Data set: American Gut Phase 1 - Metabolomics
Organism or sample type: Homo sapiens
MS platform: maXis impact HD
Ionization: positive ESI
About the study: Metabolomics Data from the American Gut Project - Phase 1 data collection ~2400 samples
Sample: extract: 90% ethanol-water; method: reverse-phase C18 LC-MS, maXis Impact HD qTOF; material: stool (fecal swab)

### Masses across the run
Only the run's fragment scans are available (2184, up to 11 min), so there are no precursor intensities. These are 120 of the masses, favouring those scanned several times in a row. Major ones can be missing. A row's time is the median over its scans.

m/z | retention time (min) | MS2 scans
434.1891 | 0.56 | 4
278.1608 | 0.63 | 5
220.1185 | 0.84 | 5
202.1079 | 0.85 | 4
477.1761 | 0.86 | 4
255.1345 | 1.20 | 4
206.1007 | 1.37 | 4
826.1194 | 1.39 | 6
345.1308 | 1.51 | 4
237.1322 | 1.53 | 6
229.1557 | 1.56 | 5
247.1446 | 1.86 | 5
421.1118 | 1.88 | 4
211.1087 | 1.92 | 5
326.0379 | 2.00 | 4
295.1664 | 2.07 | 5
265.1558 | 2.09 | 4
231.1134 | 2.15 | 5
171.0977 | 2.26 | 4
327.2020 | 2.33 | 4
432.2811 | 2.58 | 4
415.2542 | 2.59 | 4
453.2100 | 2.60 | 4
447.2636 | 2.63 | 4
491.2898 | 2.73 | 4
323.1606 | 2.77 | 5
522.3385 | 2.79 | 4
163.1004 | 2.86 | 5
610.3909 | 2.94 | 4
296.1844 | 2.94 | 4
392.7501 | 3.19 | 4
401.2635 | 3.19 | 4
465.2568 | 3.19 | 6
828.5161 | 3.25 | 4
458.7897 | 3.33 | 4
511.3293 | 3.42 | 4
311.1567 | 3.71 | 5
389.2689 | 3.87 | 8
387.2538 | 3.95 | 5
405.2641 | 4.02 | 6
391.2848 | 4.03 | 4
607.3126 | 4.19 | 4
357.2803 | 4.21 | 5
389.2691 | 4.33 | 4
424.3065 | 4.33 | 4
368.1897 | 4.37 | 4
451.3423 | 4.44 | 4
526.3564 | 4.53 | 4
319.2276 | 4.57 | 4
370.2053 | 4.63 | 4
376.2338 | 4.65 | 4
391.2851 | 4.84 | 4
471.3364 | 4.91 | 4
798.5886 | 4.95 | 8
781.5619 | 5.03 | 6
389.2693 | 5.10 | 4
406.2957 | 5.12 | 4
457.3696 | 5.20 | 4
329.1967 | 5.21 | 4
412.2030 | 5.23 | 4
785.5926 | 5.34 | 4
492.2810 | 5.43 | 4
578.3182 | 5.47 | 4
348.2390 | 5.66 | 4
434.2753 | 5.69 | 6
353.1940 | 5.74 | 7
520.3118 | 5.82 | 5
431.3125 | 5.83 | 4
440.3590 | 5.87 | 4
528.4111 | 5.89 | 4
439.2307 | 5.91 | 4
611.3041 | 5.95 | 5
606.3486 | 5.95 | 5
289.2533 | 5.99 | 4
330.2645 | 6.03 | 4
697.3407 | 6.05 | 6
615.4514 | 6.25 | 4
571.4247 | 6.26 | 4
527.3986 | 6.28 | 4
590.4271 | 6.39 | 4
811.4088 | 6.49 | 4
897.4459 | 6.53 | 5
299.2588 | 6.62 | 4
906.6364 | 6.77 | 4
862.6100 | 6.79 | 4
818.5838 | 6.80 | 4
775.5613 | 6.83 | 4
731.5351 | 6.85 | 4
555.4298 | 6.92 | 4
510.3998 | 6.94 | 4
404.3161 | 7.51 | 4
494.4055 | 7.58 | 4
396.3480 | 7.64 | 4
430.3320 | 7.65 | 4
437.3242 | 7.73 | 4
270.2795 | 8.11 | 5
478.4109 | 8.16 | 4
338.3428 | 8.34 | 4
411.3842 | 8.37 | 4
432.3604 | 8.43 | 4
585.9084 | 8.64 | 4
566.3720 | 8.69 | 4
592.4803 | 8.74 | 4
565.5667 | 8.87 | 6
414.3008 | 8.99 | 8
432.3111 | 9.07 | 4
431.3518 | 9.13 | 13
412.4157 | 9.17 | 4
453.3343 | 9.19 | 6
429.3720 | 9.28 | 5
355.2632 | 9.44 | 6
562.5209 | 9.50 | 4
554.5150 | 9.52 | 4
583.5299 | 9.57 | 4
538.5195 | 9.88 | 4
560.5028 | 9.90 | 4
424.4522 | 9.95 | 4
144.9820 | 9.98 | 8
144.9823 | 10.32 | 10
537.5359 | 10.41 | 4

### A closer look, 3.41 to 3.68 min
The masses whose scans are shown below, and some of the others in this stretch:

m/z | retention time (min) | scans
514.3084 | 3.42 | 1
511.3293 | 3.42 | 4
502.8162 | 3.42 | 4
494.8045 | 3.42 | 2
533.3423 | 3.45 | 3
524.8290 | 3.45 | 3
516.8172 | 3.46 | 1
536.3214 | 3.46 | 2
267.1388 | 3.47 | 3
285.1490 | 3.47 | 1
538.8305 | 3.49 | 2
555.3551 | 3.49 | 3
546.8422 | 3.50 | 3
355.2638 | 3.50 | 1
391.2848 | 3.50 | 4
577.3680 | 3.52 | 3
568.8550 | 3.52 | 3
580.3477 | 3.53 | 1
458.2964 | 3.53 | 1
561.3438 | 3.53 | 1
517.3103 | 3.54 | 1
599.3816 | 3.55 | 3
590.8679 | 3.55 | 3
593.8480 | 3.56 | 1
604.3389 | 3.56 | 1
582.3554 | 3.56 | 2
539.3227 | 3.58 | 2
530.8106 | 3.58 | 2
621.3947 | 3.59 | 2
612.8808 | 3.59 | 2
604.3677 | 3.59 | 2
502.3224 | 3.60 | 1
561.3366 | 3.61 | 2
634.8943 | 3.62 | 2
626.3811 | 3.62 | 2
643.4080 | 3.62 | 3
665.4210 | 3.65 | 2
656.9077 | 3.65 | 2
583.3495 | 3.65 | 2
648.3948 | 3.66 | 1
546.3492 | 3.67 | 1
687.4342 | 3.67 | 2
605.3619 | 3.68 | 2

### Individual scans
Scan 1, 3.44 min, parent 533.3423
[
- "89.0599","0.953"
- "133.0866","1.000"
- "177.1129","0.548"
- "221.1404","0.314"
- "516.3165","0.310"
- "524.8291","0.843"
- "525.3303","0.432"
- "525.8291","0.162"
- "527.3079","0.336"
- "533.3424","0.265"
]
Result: Mass differences fit NH3 to 516.3165. Small ions: 133.0866 C6H13O3+, 89.0599 C4H9O2+. No confident formula. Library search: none.

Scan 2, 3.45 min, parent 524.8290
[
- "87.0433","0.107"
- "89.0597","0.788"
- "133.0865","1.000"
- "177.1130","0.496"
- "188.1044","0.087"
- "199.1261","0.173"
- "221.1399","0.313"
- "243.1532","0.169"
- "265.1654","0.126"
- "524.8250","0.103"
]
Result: Small ions: 133.0865 C6H13O3+, 89.0597 C4H9O2+, 87.0433 C4H7O2+. No confident formula. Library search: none.

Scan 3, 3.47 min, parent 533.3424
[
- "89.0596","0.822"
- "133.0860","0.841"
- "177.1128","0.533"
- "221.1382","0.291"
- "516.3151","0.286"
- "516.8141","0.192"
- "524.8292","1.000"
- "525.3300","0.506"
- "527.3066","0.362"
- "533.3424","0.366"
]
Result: Mass differences fit NH3 to 516.3151. Small ions: 89.0596 C4H9O2+. No confident formula. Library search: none.

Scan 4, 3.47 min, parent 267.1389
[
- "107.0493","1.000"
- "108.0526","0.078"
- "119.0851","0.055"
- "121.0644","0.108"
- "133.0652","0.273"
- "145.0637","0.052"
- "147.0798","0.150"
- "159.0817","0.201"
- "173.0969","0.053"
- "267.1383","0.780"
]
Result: C18H19O2+; most likely C18H18O2 as [M+H]+. No structure assigned.
Chance of each structure for C18H18O2 [M+H]+:
  4b,5,6,10b,11,12-hexahydrochrysene-2,8-diol, Oc1ccc2c(c1)CCC1c3ccc(O)cc3CCC21 0.08
  Oc1ccc2c(c1)CCC1(C2)Cc2ccc(O)cc2C1 0.05
  Oc1ccc2c(c1)CC1(CC2)Cc2ccc(O)cc2C1 0.04
  something else 0.83
Annotated peaks:
  267.1383: precursor
  173.0969: C12H13O+ loss of C6H6O
  159.0817: C11H11O+ loss of C7H8O
  147.0798: C10H11O+ loss of C8H8O
  133.0652: C9H9O+ loss of C9H10O
  121.0644: C8H9O+ loss of C10H10O
  119.0851: C9H11+ loss of C9H8O2
  107.0493: C7H7O+ loss of C11H12O

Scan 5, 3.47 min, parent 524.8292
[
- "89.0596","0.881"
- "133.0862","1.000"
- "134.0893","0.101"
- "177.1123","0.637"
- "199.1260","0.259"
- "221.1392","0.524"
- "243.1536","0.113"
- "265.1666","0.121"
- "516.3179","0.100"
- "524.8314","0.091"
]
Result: Small ions: 89.0596 C4H9O2+. No confident formula. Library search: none.

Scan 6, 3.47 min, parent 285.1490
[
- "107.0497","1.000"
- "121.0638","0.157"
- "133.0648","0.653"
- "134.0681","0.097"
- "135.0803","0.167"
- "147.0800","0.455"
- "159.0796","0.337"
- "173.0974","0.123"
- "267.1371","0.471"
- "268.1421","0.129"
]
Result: [M+H-H2O]+ of C18H22O4; best candidate, uncertain: Enterodiol, OCC(Cc1cccc(O)c1)C(CO)Cc1cccc(O)c1.
Chance of each structure:
  Enterodiol, OCC(Cc1cccc(O)c1)C(CO)Cc1cccc(O)c1 as [M+H-H2O]+ 0.64
  Oc1cccc(CC2COCC2Cc2cccc(O)c2)c1 as [M+H]+ 0.21
  something else 0.15
Annotated peaks:
  267.1371: C18H19O2+ loss of H2O
  173.0974: C12H13O+ loss of C6H8O2
  147.0800: C10H11O+ loss of C8H10O2
  135.0803: C9H11O+ loss of C9H10O2
  133.0648: C9H9O+ loss of C9H12O2
  107.0497: C7H7O+ loss of C11H14O2

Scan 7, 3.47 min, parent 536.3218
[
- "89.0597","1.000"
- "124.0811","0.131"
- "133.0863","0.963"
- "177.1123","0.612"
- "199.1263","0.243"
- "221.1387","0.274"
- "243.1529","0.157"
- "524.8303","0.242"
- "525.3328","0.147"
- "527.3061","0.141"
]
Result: Small ions: 89.0597 C4H9O2+. No confident formula. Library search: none.

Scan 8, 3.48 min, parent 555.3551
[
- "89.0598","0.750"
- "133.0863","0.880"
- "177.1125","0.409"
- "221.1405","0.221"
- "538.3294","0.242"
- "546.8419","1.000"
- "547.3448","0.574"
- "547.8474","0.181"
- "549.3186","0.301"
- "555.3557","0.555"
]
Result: Ion formula probably C30H51O9+. This scan alone may not settle the call.

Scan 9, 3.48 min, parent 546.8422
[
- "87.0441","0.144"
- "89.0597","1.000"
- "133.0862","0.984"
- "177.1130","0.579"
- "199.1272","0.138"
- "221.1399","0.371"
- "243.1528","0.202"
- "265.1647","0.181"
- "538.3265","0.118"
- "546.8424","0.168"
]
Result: Small ions: 89.0597 C4H9O2+, 87.0441 C4H7O2+. No confident formula. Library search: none.

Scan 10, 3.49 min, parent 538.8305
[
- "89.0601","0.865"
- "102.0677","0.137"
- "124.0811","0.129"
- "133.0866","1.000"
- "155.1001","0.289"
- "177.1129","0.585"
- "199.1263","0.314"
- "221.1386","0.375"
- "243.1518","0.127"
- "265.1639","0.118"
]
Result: Small ions: 133.0866 C6H13O3+, 89.0601 C4H9O2+. No confident formula. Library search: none.

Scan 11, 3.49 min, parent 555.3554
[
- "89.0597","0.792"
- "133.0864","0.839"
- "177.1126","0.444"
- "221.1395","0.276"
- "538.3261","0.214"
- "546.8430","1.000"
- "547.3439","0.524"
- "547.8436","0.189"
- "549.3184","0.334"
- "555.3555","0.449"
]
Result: Ion formula probably C30H51O9+. This scan alone may not settle the call.

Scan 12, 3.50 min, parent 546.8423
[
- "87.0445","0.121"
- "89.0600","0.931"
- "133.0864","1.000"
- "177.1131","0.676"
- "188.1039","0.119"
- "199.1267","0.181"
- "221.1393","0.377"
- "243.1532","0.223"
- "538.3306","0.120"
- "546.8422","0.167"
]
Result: Small ions: 133.0864 C6H13O3+, 89.0600 C4H9O2+, 87.0445 C4H7O2+. No confident formula. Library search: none.

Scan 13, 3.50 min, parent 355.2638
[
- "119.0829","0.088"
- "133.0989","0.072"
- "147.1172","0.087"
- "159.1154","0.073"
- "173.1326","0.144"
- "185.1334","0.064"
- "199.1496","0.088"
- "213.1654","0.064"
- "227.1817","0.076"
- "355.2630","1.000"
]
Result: Small ions: 173.1326 C13H17+, 147.1172 C11H15+. No confident formula. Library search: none.

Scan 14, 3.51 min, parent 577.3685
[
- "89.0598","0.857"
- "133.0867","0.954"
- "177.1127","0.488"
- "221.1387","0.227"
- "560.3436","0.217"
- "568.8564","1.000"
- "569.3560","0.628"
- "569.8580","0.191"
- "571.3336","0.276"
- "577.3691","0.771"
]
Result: Mass differences fit NH3 to 560.3436. Small ions: 133.0867 C6H13O3+, 89.0598 C4H9O2+. No confident formula. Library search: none.

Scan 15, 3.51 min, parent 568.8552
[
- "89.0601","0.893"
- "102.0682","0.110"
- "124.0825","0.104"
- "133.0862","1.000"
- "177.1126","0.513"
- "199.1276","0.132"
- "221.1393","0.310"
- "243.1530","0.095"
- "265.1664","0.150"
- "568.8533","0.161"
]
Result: Small ions: 89.0601 C4H9O2+. No confident formula. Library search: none.

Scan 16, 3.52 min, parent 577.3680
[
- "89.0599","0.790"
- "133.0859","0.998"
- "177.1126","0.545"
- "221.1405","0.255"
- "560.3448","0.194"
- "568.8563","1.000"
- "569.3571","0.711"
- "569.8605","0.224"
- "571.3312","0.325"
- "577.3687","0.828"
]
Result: Small ions: 89.0599 C4H9O2+. No confident formula. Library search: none.

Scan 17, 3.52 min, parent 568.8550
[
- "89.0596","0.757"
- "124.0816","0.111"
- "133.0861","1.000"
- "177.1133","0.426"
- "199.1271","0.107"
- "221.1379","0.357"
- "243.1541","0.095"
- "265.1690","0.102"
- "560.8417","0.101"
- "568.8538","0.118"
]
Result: Small ions: 89.0596 C4H9O2+. No confident formula. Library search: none.

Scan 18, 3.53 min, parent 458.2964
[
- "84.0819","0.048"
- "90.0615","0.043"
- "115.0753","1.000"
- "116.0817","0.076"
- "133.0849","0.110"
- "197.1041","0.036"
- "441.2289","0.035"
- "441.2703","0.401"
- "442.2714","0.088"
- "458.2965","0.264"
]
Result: Mass differences fit NH3 to 441.2703. No confident formula. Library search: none.

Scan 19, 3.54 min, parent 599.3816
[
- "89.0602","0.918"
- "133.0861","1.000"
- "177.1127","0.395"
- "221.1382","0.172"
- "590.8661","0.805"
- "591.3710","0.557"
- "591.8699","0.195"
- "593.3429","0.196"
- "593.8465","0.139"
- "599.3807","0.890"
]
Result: Small ions: 89.0602 C4H9O2+. No confident formula. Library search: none.

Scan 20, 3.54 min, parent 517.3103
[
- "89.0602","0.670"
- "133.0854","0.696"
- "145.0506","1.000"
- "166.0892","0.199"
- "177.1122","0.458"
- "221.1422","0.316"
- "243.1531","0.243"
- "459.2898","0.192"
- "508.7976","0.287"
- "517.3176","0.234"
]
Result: Small ions: 89.0602 C4H9O2+. No confident formula. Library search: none.

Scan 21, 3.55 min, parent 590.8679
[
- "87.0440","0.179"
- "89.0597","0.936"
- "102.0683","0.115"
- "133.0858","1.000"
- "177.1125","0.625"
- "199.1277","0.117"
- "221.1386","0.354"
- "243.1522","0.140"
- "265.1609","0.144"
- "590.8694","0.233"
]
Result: Small ions: 89.0597 C4H9O2+, 87.0440 C4H7O2+. No confident formula. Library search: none.

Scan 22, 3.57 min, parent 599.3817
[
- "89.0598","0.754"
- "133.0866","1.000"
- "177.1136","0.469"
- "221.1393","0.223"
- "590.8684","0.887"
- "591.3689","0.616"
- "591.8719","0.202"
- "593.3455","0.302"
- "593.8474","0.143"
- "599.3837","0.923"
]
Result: Small ions: 133.0866 C6H13O3+, 89.0598 C4H9O2+. No confident formula. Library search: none.

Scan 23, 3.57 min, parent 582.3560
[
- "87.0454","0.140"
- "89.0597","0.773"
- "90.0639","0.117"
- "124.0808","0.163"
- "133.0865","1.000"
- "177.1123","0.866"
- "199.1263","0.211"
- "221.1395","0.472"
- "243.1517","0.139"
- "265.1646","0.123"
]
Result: Small ions: 133.0865 C6H13O3+, 89.0597 C4H9O2+. No confident formula. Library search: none.

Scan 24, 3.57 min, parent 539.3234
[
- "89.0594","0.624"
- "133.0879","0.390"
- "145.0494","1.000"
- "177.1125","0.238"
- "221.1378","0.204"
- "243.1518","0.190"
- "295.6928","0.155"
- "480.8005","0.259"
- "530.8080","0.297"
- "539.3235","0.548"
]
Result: Small ions: 89.0594 C4H9O2+. No confident formula. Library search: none.

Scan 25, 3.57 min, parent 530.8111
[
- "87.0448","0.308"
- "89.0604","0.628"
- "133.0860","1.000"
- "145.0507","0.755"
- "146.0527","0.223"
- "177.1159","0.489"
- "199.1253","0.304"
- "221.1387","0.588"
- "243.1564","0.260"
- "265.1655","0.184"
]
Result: Small ions: 89.0604 C4H9O2+, 87.0448 C4H7O2+. No confident formula. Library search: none.

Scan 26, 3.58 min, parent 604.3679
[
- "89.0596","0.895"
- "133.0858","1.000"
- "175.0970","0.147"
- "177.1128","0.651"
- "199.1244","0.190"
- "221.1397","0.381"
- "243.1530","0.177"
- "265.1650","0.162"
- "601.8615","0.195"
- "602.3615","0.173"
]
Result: Ion formula probably C30H54NO11+. This scan alone may not settle the call.
Annotated peaks:
  265.1650: C12H25O6+
  221.1397: C10H21O5+
  177.1128: C8H17O4+
  175.0970: C8H15O4+
  133.0858: C6H13O3+
  89.0596: C4H9O2+

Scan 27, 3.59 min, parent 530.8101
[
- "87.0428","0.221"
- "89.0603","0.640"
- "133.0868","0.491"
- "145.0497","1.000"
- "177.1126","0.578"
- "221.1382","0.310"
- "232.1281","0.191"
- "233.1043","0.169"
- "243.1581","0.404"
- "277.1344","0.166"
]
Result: Small ions: 133.0868 C6H13O3+, 89.0603 C4H9O2+. No confident formula. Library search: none.

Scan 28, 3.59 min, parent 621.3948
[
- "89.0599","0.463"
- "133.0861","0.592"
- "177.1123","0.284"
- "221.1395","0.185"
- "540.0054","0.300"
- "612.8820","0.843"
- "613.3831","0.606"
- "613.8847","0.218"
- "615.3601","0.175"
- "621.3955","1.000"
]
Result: Ion formula probably C30H57N2O11+. This ion alone may not settle the call. Some main peaks are unassigned, so the spectrum may be mixed.

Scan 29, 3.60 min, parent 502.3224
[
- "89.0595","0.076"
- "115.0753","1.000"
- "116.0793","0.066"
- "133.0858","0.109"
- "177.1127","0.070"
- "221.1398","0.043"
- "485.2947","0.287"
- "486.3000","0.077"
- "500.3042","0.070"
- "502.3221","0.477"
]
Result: C22H48NO11+; most likely C22H44O11 as [M+NH4]+. No structure assigned.
Chance of each structure for C22H44O11 [M+NH4]+:
  CCCC(=O)OCCOCCOCCOCCOCCOCCOCCOCCOCCO 0.41
  C=COCCOCCOCCOCCOCCOCCOCCOCCOCCOCCO 0.04
  CC(C)C(=O)OCCOCCOCCOCCOCCOCCOCCOCCOCCO (in silico) 0.04
  something else 0.51
Annotated peaks:
  502.3221: precursor
  485.2947: C22H45O11+ loss of NH3
  221.1398: C10H21O5+
  177.1127: C8H17O4+
  133.0858: C6H13O3+
  115.0753: C6H11O2+
  89.0595: C4H9O2+

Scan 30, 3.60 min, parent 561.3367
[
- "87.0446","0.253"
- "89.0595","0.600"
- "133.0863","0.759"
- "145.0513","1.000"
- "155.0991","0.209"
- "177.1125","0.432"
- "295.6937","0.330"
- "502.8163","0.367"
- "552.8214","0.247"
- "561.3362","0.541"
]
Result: Small ions: 89.0595 C4H9O2+, 87.0446 C4H7O2+. No confident formula. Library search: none.

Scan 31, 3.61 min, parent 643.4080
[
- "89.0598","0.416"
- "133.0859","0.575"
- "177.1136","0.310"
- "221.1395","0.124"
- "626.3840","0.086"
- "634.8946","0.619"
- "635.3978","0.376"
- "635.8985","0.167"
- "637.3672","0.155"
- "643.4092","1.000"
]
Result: Ion formula probably C34H59O11+. This scan alone may not settle the call.

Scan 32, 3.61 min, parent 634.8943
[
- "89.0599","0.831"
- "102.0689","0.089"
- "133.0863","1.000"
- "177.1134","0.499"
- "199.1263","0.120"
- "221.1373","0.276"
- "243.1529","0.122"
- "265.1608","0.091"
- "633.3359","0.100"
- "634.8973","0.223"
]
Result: Small ions: 133.0863 C6H13O3+, 89.0599 C4H9O2+. No confident formula. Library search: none.

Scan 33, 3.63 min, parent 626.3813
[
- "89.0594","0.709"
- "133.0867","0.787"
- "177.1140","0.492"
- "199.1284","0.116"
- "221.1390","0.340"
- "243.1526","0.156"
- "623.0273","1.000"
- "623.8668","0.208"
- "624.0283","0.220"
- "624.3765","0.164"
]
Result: Small ions: 133.0867 C6H13O3+, 89.0594 C4H9O2+. No confident formula. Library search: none.

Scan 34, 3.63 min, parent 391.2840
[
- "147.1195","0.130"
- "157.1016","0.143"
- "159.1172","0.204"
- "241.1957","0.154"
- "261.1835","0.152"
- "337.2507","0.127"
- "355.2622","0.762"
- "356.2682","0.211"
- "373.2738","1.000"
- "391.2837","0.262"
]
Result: Likely cholic acid, CC(CCC(=O)O)C1CCC2C3C(O)CC4CC(O)CCC4(C)C3CC(O)C12C or a close isomer (C24H40O5, [M+H-H2O]+). Likely class: Steroids and steroid derivatives.
Chance of each structure:
  cholic acid, CC(CCC(=O)O)C1CCC2C3C(O)CC4CC(O)CCC4(C)C3CC(O)C12C as [M+H-H2O]+ 0.35
  CC(CCC(=O)O)C1CCC2C3CCC4CC(O)CCC4(C)C34OC4CC12C as [M+H]+ 0.04
  3beta-Hydroxy-11-oxo-5beta-cholan-24-oic Acid, CC(CCC(=O)O)C1CCC2C3CCC4CC(O)CCC4(C)C3C(=O)CC12C as [M+H]+ 0.04
  CC(CCC(=O)O)C1CCC2C3C(O)CC4CC(O)CCC4(C)C3C(O)CC12C as [M+H-H2O]+ 0.04
  3alpha,12alpha,15alpha-Trihydroxy-5beta-cholan-24-oic Acid, CC(CCC(=O)O)C1CC(O)C2C3CCC4CC(O)CCC4(C)C3CC(O)C12C as [M+H-H2O]+ 0.04
  something else 0.49
Annotated peaks:
  391.2837: precursor
  373.2738: C24H37O3+ loss of H2O
  355.2622: C24H35O2+ loss of 2 H2O
  241.1957: C18H25+ loss of C6H14O4
  159.1172: C12H15+
  157.1016: C12H13+

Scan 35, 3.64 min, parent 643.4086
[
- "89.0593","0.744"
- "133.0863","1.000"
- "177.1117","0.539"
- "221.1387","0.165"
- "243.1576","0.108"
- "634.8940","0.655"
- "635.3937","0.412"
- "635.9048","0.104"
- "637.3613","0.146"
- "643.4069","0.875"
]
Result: Ion formula probably C34H59O11+. This scan alone may not settle the call.
Annotated peaks:
  643.4069: precursor
  221.1387: C10H21O5+
  177.1117: C8H17O4+
  133.0863: C6H13O3+
  89.0593: C4H9O2+

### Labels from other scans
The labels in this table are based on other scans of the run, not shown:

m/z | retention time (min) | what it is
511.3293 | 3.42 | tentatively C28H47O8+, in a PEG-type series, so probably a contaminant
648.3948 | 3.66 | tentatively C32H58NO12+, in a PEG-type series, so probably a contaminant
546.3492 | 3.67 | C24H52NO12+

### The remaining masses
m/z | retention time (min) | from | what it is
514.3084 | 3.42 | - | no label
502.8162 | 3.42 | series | probably an ethoxylated polymer, in a series 44.026 Da apart in neutral mass
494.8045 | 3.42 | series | probably an ethoxylated polymer, in a series 44.026 Da apart in neutral mass
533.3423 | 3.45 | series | probably an ethoxylated polymer, in a series 44.026 Da apart in neutral mass
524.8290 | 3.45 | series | probably an ethoxylated polymer, in a series 44.026 Da apart in neutral mass
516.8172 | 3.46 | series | probably an ethoxylated polymer, in a series 44.026 Da apart in neutral mass
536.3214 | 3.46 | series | probably an ethoxylated polymer, in a series 44.026 Da apart in neutral mass
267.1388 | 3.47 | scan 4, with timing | probably [M+H-2H2O]+ of the molecule that gives 285.1490 (tentatively Enterodiol)
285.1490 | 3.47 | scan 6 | tentatively Enterodiol, C18H22O4 [M+H-H2O]+
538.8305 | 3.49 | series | probably an ethoxylated polymer, in a series 44.026 Da apart in neutral mass
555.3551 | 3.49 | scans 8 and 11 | tentatively C30H51O9+, in a PEG-type series, so probably a contaminant
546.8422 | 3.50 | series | probably an ethoxylated polymer, in a series 44.026 Da apart in neutral mass
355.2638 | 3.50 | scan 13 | no label
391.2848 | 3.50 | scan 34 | likely cholic acid or an isomer, C24H40O5 [M+H-H2O]+
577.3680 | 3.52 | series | probably an ethoxylated polymer, in a series 44.026 Da apart in neutral mass
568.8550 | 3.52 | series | probably an ethoxylated polymer, in a series 44.026 Da apart in neutral mass
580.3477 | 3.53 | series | probably an ethoxylated polymer, in a series 44.026 Da apart in neutral mass
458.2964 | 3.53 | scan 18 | no label
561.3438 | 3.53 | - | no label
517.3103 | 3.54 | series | probably an ethoxylated polymer, in a series 44.026 Da apart in neutral mass
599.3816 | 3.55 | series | probably an ethoxylated polymer, in a series 44.026 Da apart in neutral mass
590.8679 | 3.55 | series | probably an ethoxylated polymer, in a series 44.026 Da apart in neutral mass
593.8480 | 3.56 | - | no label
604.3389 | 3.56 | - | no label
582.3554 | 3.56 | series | probably an ethoxylated polymer, in a series 44.026 Da apart in neutral mass
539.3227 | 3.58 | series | probably an ethoxylated polymer, in a series 44.026 Da apart in neutral mass
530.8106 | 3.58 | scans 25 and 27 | no label
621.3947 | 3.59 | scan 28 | tentatively C30H57N2O11+ (the spectrum may be mixed)
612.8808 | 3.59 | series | probably an ethoxylated polymer, in a series 44.026 Da apart in neutral mass
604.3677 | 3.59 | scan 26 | tentatively C30H54NO11+, in a PEG-type series, so probably a contaminant
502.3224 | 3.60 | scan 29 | probably C22H44O11 [M+NH4]+
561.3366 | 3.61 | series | probably an ethoxylated polymer, in a series 44.026 Da apart in neutral mass
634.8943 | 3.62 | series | probably an ethoxylated polymer, in a series 44.026 Da apart in neutral mass
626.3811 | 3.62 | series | probably an ethoxylated polymer, in a series 44.026 Da apart in neutral mass
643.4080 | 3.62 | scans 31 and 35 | tentatively C34H59O11+, in a PEG-type series, so probably a contaminant
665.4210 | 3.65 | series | probably an ethoxylated polymer, in a series 44.026 Da apart in neutral mass
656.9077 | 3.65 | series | probably an ethoxylated polymer, in a series 44.026 Da apart in neutral mass
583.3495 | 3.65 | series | probably an ethoxylated polymer, in a series 44.026 Da apart in neutral mass
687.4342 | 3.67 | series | probably an ethoxylated polymer, in a series 44.026 Da apart in neutral mass
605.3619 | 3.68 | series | probably an ethoxylated polymer, in a series 44.026 Da apart in neutral mass

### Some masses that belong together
- At 3.47 min, 2 masses probably come from one molecule, tentatively Enterodiol (C18H22O4): 285.1490 [M+H-H2O]+ and 267.1388 [M+H-2H2O]+.